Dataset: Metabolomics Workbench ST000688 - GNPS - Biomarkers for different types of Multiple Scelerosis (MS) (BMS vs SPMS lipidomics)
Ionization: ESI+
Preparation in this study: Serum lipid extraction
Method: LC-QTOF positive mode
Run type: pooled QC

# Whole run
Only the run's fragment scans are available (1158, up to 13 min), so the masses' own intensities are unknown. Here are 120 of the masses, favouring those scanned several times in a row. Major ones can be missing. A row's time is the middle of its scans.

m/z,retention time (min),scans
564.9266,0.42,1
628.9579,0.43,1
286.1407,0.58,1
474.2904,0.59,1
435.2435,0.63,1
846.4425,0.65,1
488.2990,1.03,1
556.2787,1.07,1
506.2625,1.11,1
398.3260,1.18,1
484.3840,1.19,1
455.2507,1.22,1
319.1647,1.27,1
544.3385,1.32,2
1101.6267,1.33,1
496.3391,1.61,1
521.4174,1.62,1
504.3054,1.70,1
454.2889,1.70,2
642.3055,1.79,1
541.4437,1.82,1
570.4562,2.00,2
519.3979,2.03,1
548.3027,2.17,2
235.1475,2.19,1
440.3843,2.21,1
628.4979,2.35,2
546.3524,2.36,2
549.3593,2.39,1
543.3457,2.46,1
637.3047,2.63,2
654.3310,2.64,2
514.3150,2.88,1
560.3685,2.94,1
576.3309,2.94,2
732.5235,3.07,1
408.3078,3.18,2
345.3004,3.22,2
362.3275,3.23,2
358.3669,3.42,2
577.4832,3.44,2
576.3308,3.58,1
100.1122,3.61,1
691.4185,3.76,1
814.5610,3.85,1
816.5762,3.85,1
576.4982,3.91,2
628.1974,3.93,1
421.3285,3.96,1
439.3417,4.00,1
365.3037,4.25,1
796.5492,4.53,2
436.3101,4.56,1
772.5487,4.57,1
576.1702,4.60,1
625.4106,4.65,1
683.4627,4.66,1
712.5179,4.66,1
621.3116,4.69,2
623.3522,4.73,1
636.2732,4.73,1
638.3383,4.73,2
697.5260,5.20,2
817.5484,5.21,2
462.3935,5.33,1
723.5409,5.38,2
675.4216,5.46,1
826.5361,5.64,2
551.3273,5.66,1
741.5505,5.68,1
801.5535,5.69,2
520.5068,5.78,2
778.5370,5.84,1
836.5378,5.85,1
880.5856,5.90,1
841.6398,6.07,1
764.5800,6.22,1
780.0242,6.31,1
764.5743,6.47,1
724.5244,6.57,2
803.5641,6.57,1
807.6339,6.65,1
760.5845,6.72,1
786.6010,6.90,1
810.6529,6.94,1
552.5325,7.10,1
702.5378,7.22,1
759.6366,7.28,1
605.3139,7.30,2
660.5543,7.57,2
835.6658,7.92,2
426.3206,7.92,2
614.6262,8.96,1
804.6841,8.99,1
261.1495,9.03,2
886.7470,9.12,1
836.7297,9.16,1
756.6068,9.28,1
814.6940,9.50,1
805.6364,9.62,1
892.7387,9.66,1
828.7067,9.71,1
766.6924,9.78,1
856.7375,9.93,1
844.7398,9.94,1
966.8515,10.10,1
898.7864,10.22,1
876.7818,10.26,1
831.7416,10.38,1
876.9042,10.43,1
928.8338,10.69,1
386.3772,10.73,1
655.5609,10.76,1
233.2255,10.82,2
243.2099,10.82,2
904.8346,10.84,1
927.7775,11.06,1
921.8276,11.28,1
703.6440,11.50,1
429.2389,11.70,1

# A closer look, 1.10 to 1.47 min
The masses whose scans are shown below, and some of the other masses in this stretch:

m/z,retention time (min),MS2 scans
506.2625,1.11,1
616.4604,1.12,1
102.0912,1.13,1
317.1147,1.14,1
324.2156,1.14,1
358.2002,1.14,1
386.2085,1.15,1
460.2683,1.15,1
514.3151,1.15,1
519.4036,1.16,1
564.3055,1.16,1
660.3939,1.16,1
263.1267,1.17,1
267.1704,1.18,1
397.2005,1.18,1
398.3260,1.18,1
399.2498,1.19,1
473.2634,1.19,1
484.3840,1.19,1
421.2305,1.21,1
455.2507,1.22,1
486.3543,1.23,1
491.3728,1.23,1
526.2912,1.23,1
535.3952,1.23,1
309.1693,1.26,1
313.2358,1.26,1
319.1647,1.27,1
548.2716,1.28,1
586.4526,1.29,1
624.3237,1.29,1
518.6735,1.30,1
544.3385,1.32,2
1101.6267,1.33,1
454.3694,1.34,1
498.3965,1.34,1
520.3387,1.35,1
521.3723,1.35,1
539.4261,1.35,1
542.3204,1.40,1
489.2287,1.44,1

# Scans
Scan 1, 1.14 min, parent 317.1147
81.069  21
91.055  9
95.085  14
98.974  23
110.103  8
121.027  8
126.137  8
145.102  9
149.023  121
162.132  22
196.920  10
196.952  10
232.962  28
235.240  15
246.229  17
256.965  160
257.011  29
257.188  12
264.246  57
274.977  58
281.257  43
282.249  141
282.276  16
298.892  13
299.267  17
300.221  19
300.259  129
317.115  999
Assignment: Low-mass fragments fit 95.085 C7H11+, 91.055 C7H7+.

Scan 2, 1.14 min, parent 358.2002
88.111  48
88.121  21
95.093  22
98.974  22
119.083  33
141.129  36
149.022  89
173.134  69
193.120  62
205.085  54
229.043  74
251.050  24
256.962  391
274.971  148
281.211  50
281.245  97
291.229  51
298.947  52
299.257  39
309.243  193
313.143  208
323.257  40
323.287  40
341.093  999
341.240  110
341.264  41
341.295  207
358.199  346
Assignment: Ion formula probably C21H28NO4+. The call may need more than this one scan. Some main peaks are unassigned, so the spectrum may be mixed.

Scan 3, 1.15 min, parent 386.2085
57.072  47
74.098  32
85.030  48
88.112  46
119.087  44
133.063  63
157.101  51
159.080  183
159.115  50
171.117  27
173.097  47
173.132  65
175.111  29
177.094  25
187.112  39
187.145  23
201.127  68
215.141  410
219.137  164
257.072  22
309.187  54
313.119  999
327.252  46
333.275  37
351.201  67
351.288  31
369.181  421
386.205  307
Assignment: Tentative formulas, best first: C19H33NO5P+ 0.74; C24H29NNaO2+ 0.08. Under C19H33NO5P+: fragment formulas: 369.181 C19H30O5P+, 313.119 C15H22O5P+, 219.137 C14H19O2+, 215.141 C15H19O+, 201.127 C14H17O+, 173.132 C13H17+, 173.097 C12H13O+, 159.080 C11H11O+, 157.101 C12H13+, 133.063 C9H9O+. Neutral losses: NH3 to 369.181.

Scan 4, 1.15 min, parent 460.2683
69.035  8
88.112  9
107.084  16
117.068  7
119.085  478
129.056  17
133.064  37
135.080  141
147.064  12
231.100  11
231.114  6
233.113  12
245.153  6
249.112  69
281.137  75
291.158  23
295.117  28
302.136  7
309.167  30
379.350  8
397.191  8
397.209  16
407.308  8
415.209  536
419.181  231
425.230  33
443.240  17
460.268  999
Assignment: Ion formula probably C26H38NO6+.
Peak assignments:
- 460.268 C26H38NO6+ precursor
- 425.230 C26H33O5+ loss of H2O + NH3
- 415.209 C24H31O6+ loss of C2H7N
- 309.167 C17H25O5+ loss of C9H13NO
- 295.117 C15H19O6+ loss of C11H19N
- 291.158 C17H23O4+ loss of C9H15NO2
- 281.137 C15H21O5+ loss of C11H17NO
- 249.112 C14H17O4+
- 135.080 C9H11O+
- 133.064 C9H9O+
- 119.085 C9H11+

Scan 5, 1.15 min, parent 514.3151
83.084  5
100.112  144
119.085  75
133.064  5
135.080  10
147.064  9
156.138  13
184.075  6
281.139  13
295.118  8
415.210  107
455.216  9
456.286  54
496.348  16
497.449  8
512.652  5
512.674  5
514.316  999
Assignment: Tentative formulas, best first: C30H44NO6+ 0.31. Low-mass fragments fit 119.085 C9H11+, 100.112 C6H14N+.

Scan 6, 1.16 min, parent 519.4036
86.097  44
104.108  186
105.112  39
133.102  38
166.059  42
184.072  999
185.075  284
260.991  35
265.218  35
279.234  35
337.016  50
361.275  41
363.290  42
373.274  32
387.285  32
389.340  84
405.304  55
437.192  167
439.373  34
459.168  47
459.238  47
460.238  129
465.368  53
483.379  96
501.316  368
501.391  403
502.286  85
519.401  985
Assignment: Neutral losses: H2O to 501.391. Low-mass fragments fit 104.108 C5H14NO+.

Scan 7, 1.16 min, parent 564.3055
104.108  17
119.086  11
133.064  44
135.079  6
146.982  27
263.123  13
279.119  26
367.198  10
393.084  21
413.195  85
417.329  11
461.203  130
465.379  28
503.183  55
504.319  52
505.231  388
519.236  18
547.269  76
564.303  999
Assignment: Tentatively the lipid LPC 20:5 (C28H48NO7P, [M+Na]+). A better scan would help confirm this.
Peak assignments:
- 564.303 C28H48NNaO7P+ precursor
- 505.231 C25H39NaO7P+ loss of C3H9N
- 461.203 C23H35NaO6P+ loss of C5H13NO
- 146.982 C2H5NaO4P+
- 133.064 C9H9O+

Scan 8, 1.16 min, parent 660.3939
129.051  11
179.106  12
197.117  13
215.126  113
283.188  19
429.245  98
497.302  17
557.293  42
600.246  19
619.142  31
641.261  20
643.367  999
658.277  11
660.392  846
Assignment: [M+NH4]+ of C33H54O12; best candidate, uncertain: CC1(C)COC(=O)CCCCC(=O)OCC(C)(C)COC(=O)CCCCC(=O)OCC(C)(C)COC(=O)CCCCC(=O)OC1.
Peak assignments:
- 660.392 C33H58NO12+ precursor
- 643.367 C33H55O12+ loss of NH3
- 557.293 C28H45O11+ loss of C5H13NO
- 429.245 C22H37O8+
- 215.126 C11H19O4+
Chance of each structure for C33H54O12 [M+NH4]+:
- CC1(C)COC(=O)CCCCC(=O)OCC(C)(C)COC(=O)CCCCC(=O)OCC(C)(C)COC(=O)CCCCC(=O)OC1 (55%)
- CC1CCOC(=O)CCCCC(=O)OCC(C)(C)COC(=O)CCCCC(=O)OCC(C)(C)COC(=O)CCCCC(=O)OC1 (in silico) (3%)
- none of these (42%)

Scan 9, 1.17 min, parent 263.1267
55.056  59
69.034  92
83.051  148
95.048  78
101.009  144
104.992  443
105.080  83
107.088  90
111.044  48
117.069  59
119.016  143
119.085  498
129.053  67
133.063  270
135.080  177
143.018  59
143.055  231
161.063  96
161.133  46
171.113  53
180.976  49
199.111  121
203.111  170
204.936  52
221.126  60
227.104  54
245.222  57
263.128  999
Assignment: Neutral losses: 2 H2O to 227.104, CH2O2 + H2O to 199.111, C6H10O4 to 117.069. Low-mass fragments fit 161.133 C12H17+, 119.085 C9H11+, 117.069 C9H9+.

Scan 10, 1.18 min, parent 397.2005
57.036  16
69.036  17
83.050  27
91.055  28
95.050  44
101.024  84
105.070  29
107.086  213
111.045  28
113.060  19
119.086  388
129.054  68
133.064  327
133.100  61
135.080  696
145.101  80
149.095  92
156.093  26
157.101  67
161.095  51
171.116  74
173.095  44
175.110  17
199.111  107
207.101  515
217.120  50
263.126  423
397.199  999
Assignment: Ion formula probably C24H29O5+.
Peak assignments:
- 397.199 C24H29O5+ precursor
- 263.126 C15H19O4+ loss of C9H10O
- 217.120 C14H17O2+ loss of C10H12O3
- 207.101 C12H15O3+ loss of C12H14O2
- 199.111 C14H15O+ loss of C10H14O4
- 173.095 C12H13O+
- 171.116 C13H15+
- 161.095 C11H13O+
- 157.101 C12H13+
- 149.095 C10H13O+
- 145.101 C11H13+
- 135.080 C9H11O+
- 133.100 C10H13+
- 133.064 C9H9O+
- 129.054 C6H9O3+
- 119.086 C9H11+
- 111.045 C6H7O2+
- 107.086 C8H11+
- 105.070 C8H9+
- 101.024 C4H5O3+
- 95.050 C6H7O+
- 91.055 C7H7+
Chance of each structure for C24H30O6 [M+H-H2O]+:
- Dimethyldibenzylidene sorbitol, Cc1ccc(C2OC3COC(c4ccc(C)c(C)c4)OC3C(C(O)CO)O2)cc1C (10%)
- Cc1cc(C)cc(C2OC3COC(c4cc(C)cc(C)c4)OC3C(C(O)CO)O2)c1 (3%)
- none of these (87%)

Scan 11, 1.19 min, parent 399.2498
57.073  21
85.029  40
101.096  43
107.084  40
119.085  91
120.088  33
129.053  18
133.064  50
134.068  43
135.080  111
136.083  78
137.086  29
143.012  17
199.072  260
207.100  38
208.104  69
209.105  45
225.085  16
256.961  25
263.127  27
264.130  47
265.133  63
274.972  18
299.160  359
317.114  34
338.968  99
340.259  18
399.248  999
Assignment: [M+H]+ of C18H39O7P; best candidate, uncertain: Tri(butoxyethyl)phosphate, CCCCOCCOP(=O)(OCCOCCCC)OCCOCCCC. Likely class: Organic phosphoric acids and derivatives.
Peak assignments:
- 399.248 C18H40O7P+ precursor
- 299.160 C12H28O6P+ loss of C6H12O
- 207.100 C12H15O3+
- 199.072 C6H16O5P+
- 135.080 C9H11O+
- 133.064 C9H9O+
- 129.053 C6H9O3+
- 119.085 C9H11+
- 107.084 C8H11+
- 101.096 C6H13O+
- 85.029 C4H5O2+
Chance of each structure for C18H39O7P [M+H]+:
- Tri(butoxyethyl)phosphate, CCCCOCCOP(=O)(OCCOCCCC)OCCOCCCC (71%)
- tris[1-(2-methylpropoxy)ethyl] phosphate, CC(C)COC(C)OP(=O)(OC(C)OCC(C)C)OC(C)OCC(C)C (4%)
- none of these (25%)

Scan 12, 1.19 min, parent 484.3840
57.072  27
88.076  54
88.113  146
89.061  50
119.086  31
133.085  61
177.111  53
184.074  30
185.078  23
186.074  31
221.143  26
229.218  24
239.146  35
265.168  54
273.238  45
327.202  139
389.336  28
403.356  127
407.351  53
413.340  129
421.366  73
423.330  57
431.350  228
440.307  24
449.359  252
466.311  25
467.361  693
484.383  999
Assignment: Ion formula probably C24H54NO8+. The call may need more than this one scan.

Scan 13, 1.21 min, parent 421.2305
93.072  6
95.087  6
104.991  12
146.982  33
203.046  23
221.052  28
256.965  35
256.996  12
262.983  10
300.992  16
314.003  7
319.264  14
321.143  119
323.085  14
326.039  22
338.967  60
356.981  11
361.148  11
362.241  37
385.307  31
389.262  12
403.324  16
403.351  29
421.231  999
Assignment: Comes out with scan 11, and the two masses fit one molecule, C18H39O7P, as [M+H]+ there and [M+Na]+ here. [M+Na]+ of C18H39O7P; best candidate, uncertain: Tri(butoxyethyl)phosphate, CCCCOCCOP(=O)(OCCOCCCC)OCCOCCCC.

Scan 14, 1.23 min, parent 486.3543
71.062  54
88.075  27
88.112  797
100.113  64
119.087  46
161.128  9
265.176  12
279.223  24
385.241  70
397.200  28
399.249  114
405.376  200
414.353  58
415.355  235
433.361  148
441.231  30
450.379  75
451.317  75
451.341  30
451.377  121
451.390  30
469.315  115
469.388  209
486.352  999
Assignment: Low-mass fragments fit 100.113 C6H14N+, 88.112 C5H14N+.

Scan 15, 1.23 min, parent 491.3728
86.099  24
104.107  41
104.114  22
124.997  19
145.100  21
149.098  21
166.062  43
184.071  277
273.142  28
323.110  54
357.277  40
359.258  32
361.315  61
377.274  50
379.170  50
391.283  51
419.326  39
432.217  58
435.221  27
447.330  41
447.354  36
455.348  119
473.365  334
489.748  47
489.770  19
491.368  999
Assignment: Neutral losses: 2 H2O to 455.348. Low-mass fragments fit 104.107 C5H14NO+.

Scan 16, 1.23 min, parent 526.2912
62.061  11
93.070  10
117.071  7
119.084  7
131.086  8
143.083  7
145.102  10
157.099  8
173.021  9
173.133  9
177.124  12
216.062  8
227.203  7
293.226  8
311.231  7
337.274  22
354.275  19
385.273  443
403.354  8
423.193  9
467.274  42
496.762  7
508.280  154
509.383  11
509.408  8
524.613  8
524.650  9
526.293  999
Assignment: Fragments are those of a lysophosphatidylethanolamine. Mass fits LPE 22:6, C27H44NO7P, as [M+H]+. The chain is known only by its carbons and double bonds.
Peak assignments:
- 526.293 C27H45NO7P+ precursor
- 508.280 C27H43NO6P+ loss of H2O
- 385.273 C25H37O3+ loss of C2H8NO4P
- 337.274 C21H37O3+ loss of C6H8NO4P

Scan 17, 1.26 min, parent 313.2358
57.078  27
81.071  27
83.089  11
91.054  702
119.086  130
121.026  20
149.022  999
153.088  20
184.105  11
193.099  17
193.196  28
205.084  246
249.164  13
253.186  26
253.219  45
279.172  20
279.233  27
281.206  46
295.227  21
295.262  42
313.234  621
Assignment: Low-mass fragments fit 91.054 C7H7+.

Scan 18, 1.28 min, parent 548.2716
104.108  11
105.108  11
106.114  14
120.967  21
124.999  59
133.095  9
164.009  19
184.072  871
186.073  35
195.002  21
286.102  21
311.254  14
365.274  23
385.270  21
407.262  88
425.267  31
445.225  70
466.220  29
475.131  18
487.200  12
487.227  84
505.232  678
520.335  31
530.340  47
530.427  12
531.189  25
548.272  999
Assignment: Appears at about the same time as scan 16, and the two masses fit one molecule, C27H44NO7P, as [M+H]+ there and [M+Na]+ here. That would make the ion C27H44NNaO7P+.
Peak assignments:
- 548.272 C27H44NNaO7P+ precursor
- 505.232 C25H39NaO7P+ loss of C2H5N
- 186.073 C6H13NNaO4+

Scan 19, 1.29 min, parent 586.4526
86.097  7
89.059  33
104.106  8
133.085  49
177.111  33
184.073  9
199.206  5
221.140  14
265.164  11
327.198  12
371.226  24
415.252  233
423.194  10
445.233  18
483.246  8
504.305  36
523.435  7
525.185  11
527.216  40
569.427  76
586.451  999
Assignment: Likely formula C29H60O10 ([M+NH4]+, ion C29H64NO10+). Likely class: Organooxygen compounds.
Peak assignments:
- 586.451 C29H64NO10+ precursor
- 569.427 C29H61O10+ loss of NH3
- 415.252 C18H39O10+ loss of C11H25N
- 371.226 C16H35O9+
- 265.164 C12H25O6+
- 177.111 C8H17O4+
- 133.085 C6H13O3+
- 89.059 C4H9O2+
Chance of each structure for C29H60O10 [M+NH4]+:
- CCCCCCCCCCCOCCOCCOCCOCCOCCOCCOCCOCCOCCO (24%)
- CCCCCCCCCC(C)OCCOCCOCCOCCOCCOCCOCCOCCOCCO (in silico) (5%)
- none of these (71%)

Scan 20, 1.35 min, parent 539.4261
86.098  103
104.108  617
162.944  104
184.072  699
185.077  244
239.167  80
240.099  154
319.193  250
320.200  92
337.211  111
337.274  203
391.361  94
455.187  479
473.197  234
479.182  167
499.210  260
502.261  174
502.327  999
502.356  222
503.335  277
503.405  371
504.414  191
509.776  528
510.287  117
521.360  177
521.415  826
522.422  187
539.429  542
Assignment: Neutral losses: H2O to 521.415, 2 H2O to 503.405.

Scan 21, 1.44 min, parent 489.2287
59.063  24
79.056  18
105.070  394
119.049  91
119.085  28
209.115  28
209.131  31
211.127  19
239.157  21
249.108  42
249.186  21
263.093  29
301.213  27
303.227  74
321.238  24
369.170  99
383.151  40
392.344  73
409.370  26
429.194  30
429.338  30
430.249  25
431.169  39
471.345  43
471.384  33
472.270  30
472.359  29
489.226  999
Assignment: Low-mass fragments fit 119.085 C9H11+, 105.070 C8H9+.

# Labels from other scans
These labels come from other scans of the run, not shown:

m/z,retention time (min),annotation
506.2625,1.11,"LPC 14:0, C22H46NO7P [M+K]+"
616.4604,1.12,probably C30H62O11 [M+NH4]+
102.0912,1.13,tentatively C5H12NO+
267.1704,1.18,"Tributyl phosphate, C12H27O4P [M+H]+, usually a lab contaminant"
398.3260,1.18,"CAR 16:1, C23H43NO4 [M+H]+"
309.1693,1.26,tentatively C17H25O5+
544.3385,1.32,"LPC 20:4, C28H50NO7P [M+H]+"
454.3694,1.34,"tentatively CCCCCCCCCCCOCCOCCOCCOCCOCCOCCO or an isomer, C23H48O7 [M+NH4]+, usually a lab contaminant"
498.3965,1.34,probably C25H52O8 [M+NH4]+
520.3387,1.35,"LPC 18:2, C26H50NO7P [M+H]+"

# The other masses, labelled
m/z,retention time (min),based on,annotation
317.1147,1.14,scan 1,not assigned
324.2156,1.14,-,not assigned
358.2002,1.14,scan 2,tentatively C21H28NO4+ (the spectrum may be mixed)
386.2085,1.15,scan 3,not assigned
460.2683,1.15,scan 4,tentatively C26H38NO6+
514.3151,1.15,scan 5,not assigned
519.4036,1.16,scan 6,not assigned
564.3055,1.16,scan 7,"tentatively LPC 20:5, C28H48NO7P [M+Na]+"
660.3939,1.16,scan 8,"tentatively CC1(C)COC(=O)CCCCC(=O)OCC(C)(C)COC(=O)CCCCC(=O)OCC(C)(C)COC(=O)CCCCC(=O)OC1, C33H54O12 [M+NH4]+, usually a lab contaminant"
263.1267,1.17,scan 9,not assigned
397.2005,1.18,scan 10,tentatively C24H29O5+
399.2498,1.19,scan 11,"tentatively Tri(butoxyethyl)phosphate, C18H39O7P [M+H]+, usually a lab contaminant"
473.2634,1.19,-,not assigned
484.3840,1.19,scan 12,tentatively C24H54NO8+
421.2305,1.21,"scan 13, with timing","probably [M+Na]+ of the molecule that gives 399.2498 (tentatively Tri(butoxyethyl)phosphate), usually a lab contaminant"
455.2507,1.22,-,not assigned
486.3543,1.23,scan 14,not assigned
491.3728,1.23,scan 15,not assigned
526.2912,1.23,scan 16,"LPE 22:6, C27H44NO7P [M+H]+"
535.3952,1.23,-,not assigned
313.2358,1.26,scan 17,not assigned
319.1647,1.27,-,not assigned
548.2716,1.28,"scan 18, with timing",probably [M+Na]+ of the molecule that gives 526.2912 (LPE 22:6)
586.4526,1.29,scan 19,probably C29H60O10 [M+NH4]+
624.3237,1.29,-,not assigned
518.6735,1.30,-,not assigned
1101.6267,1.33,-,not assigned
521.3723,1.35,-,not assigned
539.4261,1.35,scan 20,not assigned
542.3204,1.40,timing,probably [M+Na]+ of the molecule that gives 520.3387 (LPC 18:2)
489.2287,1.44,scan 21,not assigned

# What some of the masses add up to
- At 1.19 min, 2 masses probably come from one molecule, tentatively Tri(butoxyethyl)phosphate (C18H39O7P), usually a lab contaminant: 399.2498 [M+H]+ and 421.2305 [M+Na]+.
- At 1.23 min, 2 masses probably come from one molecule, LPE 22:6 (C27H44NO7P): 526.2912 [M+H]+ and 548.2716 [M+Na]+.
- At 1.35 min, 2 masses probably come from one molecule, LPC 18:2 (C26H50NO7P): 520.3387 [M+H]+ and 542.3204 [M+Na]+.